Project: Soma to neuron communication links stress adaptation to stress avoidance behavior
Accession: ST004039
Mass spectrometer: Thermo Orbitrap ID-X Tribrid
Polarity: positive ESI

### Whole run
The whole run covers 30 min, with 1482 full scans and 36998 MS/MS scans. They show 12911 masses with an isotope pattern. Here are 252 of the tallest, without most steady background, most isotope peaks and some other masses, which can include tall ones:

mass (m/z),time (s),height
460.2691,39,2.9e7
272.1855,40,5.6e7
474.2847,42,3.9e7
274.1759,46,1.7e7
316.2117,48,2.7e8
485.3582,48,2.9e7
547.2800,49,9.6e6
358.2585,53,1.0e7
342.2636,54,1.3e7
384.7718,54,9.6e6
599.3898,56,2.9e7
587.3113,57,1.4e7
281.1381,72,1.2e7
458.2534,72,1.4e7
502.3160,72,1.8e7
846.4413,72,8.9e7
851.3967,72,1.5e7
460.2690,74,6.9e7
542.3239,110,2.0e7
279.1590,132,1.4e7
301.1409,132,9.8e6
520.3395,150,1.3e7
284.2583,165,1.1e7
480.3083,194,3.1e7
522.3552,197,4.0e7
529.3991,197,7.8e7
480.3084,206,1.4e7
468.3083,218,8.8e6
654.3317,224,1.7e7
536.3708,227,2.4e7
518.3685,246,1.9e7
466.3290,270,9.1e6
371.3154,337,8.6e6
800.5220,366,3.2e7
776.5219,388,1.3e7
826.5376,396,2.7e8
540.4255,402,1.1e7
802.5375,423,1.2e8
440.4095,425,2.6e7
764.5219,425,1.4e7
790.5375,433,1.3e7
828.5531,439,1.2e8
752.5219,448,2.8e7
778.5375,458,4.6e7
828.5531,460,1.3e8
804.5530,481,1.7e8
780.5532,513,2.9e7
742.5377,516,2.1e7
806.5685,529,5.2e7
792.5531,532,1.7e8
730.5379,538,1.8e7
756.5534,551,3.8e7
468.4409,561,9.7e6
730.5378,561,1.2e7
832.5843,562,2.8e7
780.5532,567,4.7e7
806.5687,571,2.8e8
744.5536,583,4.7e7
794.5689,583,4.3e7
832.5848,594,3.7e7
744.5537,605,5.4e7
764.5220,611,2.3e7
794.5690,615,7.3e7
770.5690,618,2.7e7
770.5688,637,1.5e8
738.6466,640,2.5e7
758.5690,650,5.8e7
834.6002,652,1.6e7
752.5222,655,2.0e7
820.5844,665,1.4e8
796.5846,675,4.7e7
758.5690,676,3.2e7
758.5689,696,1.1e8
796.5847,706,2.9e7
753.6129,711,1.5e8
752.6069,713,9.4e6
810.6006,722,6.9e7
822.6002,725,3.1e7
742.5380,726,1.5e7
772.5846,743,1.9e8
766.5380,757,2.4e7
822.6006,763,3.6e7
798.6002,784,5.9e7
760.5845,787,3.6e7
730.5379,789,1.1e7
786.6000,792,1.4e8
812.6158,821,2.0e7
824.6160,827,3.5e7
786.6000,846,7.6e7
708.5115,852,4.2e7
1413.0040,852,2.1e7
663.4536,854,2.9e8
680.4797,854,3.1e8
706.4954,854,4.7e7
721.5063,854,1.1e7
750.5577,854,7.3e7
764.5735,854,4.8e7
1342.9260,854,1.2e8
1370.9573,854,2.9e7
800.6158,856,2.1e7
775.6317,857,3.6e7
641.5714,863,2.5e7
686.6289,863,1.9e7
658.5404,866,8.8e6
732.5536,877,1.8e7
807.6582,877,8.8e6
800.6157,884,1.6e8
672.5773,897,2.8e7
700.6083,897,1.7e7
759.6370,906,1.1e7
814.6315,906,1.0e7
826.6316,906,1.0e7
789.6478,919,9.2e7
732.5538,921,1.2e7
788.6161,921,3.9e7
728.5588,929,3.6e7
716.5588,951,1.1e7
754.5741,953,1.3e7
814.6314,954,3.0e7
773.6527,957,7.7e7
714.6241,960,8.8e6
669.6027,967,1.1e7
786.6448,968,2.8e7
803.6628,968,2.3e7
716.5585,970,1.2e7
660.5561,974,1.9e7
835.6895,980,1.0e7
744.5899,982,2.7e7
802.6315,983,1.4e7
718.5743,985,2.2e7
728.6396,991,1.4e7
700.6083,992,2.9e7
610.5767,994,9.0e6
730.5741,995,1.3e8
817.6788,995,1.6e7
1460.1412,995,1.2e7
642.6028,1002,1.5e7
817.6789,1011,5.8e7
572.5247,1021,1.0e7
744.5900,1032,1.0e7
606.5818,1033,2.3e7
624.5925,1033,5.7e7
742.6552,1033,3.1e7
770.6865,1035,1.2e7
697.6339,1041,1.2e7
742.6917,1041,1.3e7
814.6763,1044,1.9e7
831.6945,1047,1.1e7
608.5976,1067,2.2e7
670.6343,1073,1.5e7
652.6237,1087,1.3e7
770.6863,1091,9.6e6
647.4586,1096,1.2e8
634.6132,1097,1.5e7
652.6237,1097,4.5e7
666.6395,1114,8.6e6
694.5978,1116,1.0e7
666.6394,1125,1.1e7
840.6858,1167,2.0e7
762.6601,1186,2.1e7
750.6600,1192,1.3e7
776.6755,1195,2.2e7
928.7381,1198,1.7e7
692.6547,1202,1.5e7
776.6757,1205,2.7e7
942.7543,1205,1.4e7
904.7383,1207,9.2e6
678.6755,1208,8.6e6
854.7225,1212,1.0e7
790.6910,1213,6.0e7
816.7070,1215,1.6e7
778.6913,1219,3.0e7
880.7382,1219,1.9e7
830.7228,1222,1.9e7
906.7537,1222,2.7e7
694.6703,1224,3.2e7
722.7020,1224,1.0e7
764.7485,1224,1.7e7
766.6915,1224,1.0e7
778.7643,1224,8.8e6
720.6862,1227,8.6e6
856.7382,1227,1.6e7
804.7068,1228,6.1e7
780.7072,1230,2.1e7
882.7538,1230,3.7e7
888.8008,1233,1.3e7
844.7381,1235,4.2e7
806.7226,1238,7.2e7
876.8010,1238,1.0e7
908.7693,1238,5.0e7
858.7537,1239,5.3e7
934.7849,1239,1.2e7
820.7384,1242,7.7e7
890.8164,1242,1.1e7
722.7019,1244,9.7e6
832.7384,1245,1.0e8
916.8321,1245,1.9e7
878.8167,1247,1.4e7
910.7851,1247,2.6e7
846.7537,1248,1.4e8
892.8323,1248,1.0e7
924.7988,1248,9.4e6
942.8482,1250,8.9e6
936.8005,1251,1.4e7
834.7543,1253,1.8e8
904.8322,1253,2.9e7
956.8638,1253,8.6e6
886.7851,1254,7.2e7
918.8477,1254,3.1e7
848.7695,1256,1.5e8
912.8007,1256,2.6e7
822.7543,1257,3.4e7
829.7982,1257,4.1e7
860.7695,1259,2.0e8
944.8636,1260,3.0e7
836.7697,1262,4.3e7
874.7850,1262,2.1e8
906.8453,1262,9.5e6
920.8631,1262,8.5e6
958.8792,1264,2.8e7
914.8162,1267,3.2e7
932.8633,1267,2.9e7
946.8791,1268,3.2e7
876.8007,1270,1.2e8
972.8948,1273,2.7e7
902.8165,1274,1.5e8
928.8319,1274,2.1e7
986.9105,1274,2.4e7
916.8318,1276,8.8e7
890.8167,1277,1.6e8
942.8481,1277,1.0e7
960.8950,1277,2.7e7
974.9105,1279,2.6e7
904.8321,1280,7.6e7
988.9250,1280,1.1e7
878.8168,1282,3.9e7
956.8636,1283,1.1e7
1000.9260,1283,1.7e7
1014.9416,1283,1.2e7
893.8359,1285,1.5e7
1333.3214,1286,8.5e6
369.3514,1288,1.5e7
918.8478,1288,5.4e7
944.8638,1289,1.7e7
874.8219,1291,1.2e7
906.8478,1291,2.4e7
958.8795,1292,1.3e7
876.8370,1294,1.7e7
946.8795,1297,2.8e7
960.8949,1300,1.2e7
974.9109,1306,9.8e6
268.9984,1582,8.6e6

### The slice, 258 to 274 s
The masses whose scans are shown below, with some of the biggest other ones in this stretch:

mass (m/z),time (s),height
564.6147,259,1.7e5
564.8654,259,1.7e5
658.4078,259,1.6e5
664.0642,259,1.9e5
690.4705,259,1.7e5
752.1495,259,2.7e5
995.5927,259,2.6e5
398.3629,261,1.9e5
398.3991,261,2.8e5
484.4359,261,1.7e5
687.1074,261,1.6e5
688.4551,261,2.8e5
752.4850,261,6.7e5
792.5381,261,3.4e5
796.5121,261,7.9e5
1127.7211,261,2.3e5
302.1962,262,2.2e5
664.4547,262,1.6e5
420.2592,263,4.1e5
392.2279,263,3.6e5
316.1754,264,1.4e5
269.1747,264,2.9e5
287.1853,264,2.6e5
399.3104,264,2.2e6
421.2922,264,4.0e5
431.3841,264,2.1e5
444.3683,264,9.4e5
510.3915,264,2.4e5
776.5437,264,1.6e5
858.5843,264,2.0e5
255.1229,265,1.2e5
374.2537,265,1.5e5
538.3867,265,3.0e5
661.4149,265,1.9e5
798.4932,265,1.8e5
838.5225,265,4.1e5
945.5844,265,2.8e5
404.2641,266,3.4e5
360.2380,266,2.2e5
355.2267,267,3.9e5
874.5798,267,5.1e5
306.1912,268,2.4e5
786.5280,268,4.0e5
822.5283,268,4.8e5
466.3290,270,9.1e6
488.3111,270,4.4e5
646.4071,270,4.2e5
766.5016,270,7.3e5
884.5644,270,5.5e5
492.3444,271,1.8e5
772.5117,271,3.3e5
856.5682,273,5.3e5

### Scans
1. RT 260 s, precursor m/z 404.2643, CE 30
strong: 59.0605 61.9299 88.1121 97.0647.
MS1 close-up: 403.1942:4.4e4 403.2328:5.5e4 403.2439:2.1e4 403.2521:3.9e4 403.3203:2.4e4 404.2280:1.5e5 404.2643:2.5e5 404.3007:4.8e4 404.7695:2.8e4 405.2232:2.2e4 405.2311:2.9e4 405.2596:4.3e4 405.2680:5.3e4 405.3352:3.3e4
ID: Tentative composition C20H38NO7+. A better scan would help confirm this. Estimated probability 0.88.
Peak assignments:
- 88.1121 = C5H14N+
- 97.0647 = C6H9O+

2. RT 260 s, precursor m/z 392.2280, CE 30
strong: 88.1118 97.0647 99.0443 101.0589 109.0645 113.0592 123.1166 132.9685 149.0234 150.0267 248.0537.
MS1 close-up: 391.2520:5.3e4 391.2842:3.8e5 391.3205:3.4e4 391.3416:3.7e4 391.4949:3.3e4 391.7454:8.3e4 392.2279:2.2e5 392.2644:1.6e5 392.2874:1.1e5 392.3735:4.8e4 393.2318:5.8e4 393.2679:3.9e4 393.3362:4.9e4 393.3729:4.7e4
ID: Tentative composition C18H34NO8+. Another ion of the same compound would help confirm this. Estimated probability 0.68. The spectrum may be mixed.
Peak assignments:
- 88.1118 = C5H14N+
- 97.0647 = C6H9O+
- 99.0443 = C5H7O2+
- 101.0589 = C5H9O2+
- 109.0645 = C7H9O+
- 113.0592 = C6H9O2+
- 123.1166 = C9H15+
- 149.0234 = C8H5O3+

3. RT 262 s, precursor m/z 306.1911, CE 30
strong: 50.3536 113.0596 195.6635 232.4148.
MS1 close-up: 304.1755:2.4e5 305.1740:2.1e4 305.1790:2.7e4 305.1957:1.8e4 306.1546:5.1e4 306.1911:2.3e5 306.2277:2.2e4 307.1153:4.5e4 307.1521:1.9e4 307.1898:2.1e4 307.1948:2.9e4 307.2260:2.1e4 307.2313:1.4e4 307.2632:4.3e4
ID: Tentative composition C14H28NO6+. A better scan would help confirm this. Some main peaks are unassigned, so the spectrum may be mixed.

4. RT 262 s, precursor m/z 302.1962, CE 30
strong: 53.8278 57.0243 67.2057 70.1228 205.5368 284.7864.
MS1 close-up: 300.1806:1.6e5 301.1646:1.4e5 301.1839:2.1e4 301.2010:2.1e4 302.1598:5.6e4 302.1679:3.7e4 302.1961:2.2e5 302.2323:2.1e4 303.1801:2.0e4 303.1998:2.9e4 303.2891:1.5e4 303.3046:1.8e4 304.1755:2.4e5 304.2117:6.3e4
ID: The ion is C15H28NO5+. A better scan would help confirm this. Some main peaks are unassigned, so the spectrum may be mixed.

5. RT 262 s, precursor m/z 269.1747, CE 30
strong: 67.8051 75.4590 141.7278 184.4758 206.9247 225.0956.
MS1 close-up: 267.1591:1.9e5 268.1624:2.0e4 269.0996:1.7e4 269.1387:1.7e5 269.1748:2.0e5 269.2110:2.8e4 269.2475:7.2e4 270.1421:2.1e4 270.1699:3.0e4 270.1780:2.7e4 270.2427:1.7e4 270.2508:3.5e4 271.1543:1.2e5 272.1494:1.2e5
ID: The ion is C15H25O4+. A better scan would help confirm this. Some main peaks are unassigned, so the spectrum may be mixed. The spectrum may be mixed.

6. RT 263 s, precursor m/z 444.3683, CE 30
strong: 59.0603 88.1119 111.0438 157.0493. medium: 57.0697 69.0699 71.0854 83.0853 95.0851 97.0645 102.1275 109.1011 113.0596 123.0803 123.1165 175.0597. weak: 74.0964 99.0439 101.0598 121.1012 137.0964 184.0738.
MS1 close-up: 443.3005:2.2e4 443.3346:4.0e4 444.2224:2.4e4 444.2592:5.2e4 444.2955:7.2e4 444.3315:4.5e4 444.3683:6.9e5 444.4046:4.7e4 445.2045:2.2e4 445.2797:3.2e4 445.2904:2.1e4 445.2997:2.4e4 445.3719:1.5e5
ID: Small ions: 157.0493 C7H9O4+, 123.1165 C9H15+, 123.0803 C8H11O+, 113.0596 C6H9O2+, 111.0438 C6H7O2+, 109.1011 C8H13+, 102.1275 C6H16N+, 97.0645 C6H9O+, 95.0851 C7H11+, 88.1119 C5H14N+, 83.0853 C6H11+, 71.0854 C5H11+, 69.0699 C5H9+, 59.0603 C2H7N2+, 57.0697 C4H9+.

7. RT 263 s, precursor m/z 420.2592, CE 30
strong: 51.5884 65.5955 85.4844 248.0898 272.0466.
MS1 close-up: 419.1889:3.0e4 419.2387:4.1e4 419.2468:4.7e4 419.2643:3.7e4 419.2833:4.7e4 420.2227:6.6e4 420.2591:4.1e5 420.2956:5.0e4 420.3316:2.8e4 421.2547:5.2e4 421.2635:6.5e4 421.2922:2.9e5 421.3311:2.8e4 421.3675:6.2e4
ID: Tentative composition C20H38NO8+. A better scan would help confirm this. Some main peaks are unassigned, so the spectrum may be mixed.

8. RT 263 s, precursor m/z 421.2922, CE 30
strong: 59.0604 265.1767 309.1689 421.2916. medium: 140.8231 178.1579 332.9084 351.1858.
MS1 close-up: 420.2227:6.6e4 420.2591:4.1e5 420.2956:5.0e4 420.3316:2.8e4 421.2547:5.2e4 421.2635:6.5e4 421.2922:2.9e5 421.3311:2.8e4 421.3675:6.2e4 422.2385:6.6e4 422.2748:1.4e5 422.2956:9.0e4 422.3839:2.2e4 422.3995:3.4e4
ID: The ion is C23H42NaO5+. Another ion of the same compound would help confirm this.

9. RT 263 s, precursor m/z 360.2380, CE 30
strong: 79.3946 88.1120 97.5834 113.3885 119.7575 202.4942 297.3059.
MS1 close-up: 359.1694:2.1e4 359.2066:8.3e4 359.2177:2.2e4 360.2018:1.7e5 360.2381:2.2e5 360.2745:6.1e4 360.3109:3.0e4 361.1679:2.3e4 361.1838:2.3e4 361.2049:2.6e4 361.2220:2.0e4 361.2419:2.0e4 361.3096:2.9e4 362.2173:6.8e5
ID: Tentative composition C18H34NO6+. A better scan would help confirm this. Some main peaks are unassigned, so the spectrum may be mixed. The spectrum may be mixed.

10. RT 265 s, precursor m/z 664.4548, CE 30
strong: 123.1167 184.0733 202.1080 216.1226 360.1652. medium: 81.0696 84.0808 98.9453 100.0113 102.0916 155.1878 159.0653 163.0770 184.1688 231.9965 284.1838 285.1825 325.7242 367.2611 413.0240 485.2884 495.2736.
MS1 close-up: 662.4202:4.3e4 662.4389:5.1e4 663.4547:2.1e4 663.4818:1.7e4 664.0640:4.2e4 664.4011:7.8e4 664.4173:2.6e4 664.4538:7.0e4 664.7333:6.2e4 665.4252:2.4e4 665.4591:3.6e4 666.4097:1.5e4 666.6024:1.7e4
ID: Probably PS O-28:1, C34H66NO9P, as [M+H]+. A better scan would help confirm this. Estimated probability 0.71. The spectrum may be mixed.
Peak assignments:
- 81.0696 = C6H9+
- 84.0808 = C5H10N+
- 102.0916 = C5H12NO+
- 123.1167 = C9H15+
- 159.0653 = C7H11O4+
- 184.0733 = C5H15NO4P+
- 184.1688 = C11H22NO+
- 216.1226 = C10H18NO4+
- 285.1825 = C12H30O5P+
- 367.2611 = C18H40O5P+

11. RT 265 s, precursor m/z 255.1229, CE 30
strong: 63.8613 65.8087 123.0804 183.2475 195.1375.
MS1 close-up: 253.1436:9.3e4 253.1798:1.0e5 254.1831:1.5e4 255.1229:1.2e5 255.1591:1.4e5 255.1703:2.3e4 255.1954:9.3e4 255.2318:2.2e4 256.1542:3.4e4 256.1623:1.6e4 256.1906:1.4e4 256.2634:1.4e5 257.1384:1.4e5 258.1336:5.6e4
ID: Tentative composition C13H19O5+. Another ion of the same compound would help confirm this. Some main peaks are unassigned, so the spectrum may be mixed. The spectrum may be mixed.

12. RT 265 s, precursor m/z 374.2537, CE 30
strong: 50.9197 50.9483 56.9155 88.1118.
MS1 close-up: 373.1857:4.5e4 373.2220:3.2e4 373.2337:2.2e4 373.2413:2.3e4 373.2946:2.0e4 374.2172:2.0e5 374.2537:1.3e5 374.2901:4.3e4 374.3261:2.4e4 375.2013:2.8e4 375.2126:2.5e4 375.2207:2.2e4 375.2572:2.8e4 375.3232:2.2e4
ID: Tentative composition C19H36NO6+. A better scan would help confirm this. Some main peaks are unassigned, so the spectrum may be mixed. The spectrum may be mixed.

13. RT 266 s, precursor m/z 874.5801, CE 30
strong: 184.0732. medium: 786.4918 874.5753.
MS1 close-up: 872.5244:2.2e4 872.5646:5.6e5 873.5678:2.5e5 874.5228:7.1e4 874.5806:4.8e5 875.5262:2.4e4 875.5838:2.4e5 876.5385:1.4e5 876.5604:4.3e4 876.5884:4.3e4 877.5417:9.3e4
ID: Tentatively CCCCCCCCC=CCCCCCCCC(=O)OCC(COP(=O)([O-])OCC[N+](C)(C)C)OC(=O)CCCCC(=O)CC1C(O)CC(O)C1C=CC(O)CCCCC or a related isomer (C46H84NO12P, [M+H]+). Estimated probability 0.51.
Peak assignments:
- 184.0732 = C5H15NO4P+
- 786.4918 = C41H73NO11P+
- 874.5753 = C46H85NO12P+ (precursor)

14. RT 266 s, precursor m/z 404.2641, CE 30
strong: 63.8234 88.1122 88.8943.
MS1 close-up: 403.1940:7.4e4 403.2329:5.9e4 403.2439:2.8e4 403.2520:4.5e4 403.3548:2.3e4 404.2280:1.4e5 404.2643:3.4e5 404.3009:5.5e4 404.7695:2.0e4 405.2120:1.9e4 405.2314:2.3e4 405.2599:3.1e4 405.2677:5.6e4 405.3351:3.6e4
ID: Tentative composition C20H38NO7+. A better scan would help confirm this. Estimated probability 0.89.
Peak assignments:
- 88.1122 = C5H14N+

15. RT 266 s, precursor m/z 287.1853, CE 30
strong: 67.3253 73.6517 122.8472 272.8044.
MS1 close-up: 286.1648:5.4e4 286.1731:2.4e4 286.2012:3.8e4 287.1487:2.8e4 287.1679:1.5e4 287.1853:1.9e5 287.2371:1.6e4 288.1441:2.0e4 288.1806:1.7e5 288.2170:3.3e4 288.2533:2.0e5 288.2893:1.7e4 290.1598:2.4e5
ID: The ion is C15H27O5+. Another ion of the same compound would help confirm this. Some main peaks are unassigned, so the spectrum may be mixed.

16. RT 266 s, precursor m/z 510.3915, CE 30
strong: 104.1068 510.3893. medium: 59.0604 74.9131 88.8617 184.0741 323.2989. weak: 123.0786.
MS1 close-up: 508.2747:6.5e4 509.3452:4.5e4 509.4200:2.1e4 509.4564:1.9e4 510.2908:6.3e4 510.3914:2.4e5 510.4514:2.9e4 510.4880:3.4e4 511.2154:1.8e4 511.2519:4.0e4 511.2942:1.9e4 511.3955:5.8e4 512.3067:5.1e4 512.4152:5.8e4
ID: A weak lead: LPC O-18:0, C26H56NO6P, [M+H]+. Estimated probability 0.51.
Peak assignments:
- 104.1068 = C5H14NO+
- 510.3893 = C26H57NO6P+ (precursor)

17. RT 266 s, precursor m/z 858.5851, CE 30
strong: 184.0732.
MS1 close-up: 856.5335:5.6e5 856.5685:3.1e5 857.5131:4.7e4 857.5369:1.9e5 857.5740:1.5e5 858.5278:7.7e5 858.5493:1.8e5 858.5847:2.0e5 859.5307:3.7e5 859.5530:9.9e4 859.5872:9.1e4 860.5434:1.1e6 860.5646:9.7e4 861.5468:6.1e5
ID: Tentative composition C46H85NO11P+. Estimated probability 0.80. Likely class: Glycerophospholipids. The spectrum may be mixed.
Peak assignments:
- 184.0732 = C5H15NO4P+

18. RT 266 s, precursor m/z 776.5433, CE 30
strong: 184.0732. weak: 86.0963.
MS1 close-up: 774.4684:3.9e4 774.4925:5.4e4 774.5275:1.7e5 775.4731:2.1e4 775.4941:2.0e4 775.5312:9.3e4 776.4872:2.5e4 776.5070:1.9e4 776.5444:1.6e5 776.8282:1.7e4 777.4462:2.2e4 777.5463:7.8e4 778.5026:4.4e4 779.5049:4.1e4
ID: A weak lead: PS 35:1, C41H78NO10P, [M+H]+. Estimated probability 0.68.
Peak assignments:
- 86.0963 = C5H12N+
- 184.0732 = C5H15NO4P+

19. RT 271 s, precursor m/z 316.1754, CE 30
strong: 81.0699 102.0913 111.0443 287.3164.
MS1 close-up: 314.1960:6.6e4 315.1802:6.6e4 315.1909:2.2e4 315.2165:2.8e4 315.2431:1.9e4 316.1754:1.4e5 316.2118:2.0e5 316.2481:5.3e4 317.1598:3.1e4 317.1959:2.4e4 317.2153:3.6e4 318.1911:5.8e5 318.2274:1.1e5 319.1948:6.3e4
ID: Tentative composition C15H26NO6+. Estimated probability 0.64. The spectrum may be mixed.
Peak assignments:
- 81.0699 = C6H9+
- 102.0913 = C5H12NO+
- 111.0443 = C6H7O2+

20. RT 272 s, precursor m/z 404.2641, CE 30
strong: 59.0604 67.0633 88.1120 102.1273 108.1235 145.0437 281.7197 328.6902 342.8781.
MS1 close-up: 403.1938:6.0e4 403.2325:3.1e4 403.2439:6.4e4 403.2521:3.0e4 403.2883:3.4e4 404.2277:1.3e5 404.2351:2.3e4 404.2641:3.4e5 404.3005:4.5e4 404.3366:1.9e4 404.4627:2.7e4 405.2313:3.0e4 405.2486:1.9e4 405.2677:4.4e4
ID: Tentative composition C20H38NO7+. A better scan would help confirm this. Some main peaks are unassigned, so the spectrum may be mixed.

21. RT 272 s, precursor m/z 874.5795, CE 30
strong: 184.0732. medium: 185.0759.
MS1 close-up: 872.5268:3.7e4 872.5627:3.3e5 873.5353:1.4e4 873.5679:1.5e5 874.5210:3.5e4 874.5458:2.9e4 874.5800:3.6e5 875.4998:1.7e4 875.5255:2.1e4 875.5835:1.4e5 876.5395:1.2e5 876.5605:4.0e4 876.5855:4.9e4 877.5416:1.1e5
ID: Tentatively CCCCCCCCC=CCCCCCCCC(=O)OCC(COP(=O)([O-])OCC[N+](C)(C)C)OC(=O)CCCCC(=O)CC1C(O)CC(O)C1C=CC(O)CCCCC or a related isomer (C46H84NO12P, [M+H]+). Estimated probability 0.51.
Peak assignments:
- 184.0732 = C5H15NO4P+

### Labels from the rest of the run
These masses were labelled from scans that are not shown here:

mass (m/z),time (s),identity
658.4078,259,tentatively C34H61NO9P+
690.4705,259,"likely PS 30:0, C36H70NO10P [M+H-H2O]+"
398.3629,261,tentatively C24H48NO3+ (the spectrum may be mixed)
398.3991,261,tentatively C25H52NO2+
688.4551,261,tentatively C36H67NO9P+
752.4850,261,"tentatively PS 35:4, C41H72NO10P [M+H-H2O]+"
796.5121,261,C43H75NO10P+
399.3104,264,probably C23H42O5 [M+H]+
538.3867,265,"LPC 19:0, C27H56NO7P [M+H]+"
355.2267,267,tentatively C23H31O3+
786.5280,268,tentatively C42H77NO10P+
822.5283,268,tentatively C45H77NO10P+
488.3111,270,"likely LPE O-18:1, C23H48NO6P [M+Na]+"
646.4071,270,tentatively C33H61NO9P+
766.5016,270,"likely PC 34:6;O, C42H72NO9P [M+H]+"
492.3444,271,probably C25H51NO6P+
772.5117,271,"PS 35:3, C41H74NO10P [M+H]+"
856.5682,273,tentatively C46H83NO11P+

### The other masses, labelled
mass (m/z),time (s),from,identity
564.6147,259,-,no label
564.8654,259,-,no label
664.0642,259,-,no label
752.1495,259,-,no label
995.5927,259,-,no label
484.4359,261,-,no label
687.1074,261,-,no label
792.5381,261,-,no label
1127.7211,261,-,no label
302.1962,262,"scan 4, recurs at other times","probably C15H28NO5+ (the spectrum may be mixed) (perhaps background, or a peak's tail)"
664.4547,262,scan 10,"likely PS O-28:1, C34H66NO9P [M+H]+ (the spectrum may be mixed)"
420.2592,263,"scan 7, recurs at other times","tentatively C20H38NO8+ (the spectrum may be mixed) (perhaps background, or a peak's tail)"
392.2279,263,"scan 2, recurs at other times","tentatively C18H34NO8+ (the spectrum may be mixed) (perhaps background, or a peak's tail)"
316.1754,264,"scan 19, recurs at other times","tentatively C15H26NO6+ (the spectrum may be mixed) (perhaps background, or a peak's tail)"
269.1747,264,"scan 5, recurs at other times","probably C15H25O4+ (the spectrum may be mixed) (perhaps background, or a peak's tail)"
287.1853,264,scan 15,probably C15H27O5+ (the spectrum may be mixed)
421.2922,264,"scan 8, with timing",probably [M+Na]+ of the molecule that gives 399.3104 (C23H42O5)
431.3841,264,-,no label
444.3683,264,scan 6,no label
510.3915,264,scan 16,"tentatively LPC O-18:0, C26H56NO6P [M+H]+"
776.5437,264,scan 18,"tentatively PS 35:1, C41H78NO10P [M+H]+"
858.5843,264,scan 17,tentatively C46H85NO11P+ (the spectrum may be mixed)
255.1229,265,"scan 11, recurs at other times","tentatively C13H19O5+ (the spectrum may be mixed) (perhaps background, or a peak's tail)"
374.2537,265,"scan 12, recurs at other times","tentatively C19H36NO6+ (the spectrum may be mixed) (perhaps background, or a peak's tail)"
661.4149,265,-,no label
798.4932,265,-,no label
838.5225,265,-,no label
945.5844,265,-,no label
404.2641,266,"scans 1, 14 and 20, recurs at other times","tentatively C20H38NO7+ (perhaps background, or a peak's tail)"
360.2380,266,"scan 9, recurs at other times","tentatively C18H34NO6+ (the spectrum may be mixed) (perhaps background, or a peak's tail)"
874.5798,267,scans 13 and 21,"tentatively CCCCCCCCC=CCCCCCCCC(=O)OCC(COP(=O)([O-])OCC[N+](C)(C)C)OC(=O)CCCCC(=O)CC1C(O)CC(O)C1C=CC(O)CCCCC or an isomer, C46H84NO12P [M+H]+"
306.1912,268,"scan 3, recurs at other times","tentatively C14H28NO6+ (the spectrum may be mixed) (perhaps background, or a peak's tail)"
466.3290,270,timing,probably [M+H]+ of the molecule that gives 488.3111 (likely LPE O-18:1)
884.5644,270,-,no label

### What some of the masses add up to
- At 264 s, 2 masses probably come from one molecule, C23H42O5: 399.3104 [M+H]+ and 421.2922 [M+Na]+.
- At 270 s, 2 masses probably come from one molecule, likely LPE O-18:1 (C23H48NO6P): 488.3111 [M+Na]+ and 466.3290 [M+H]+.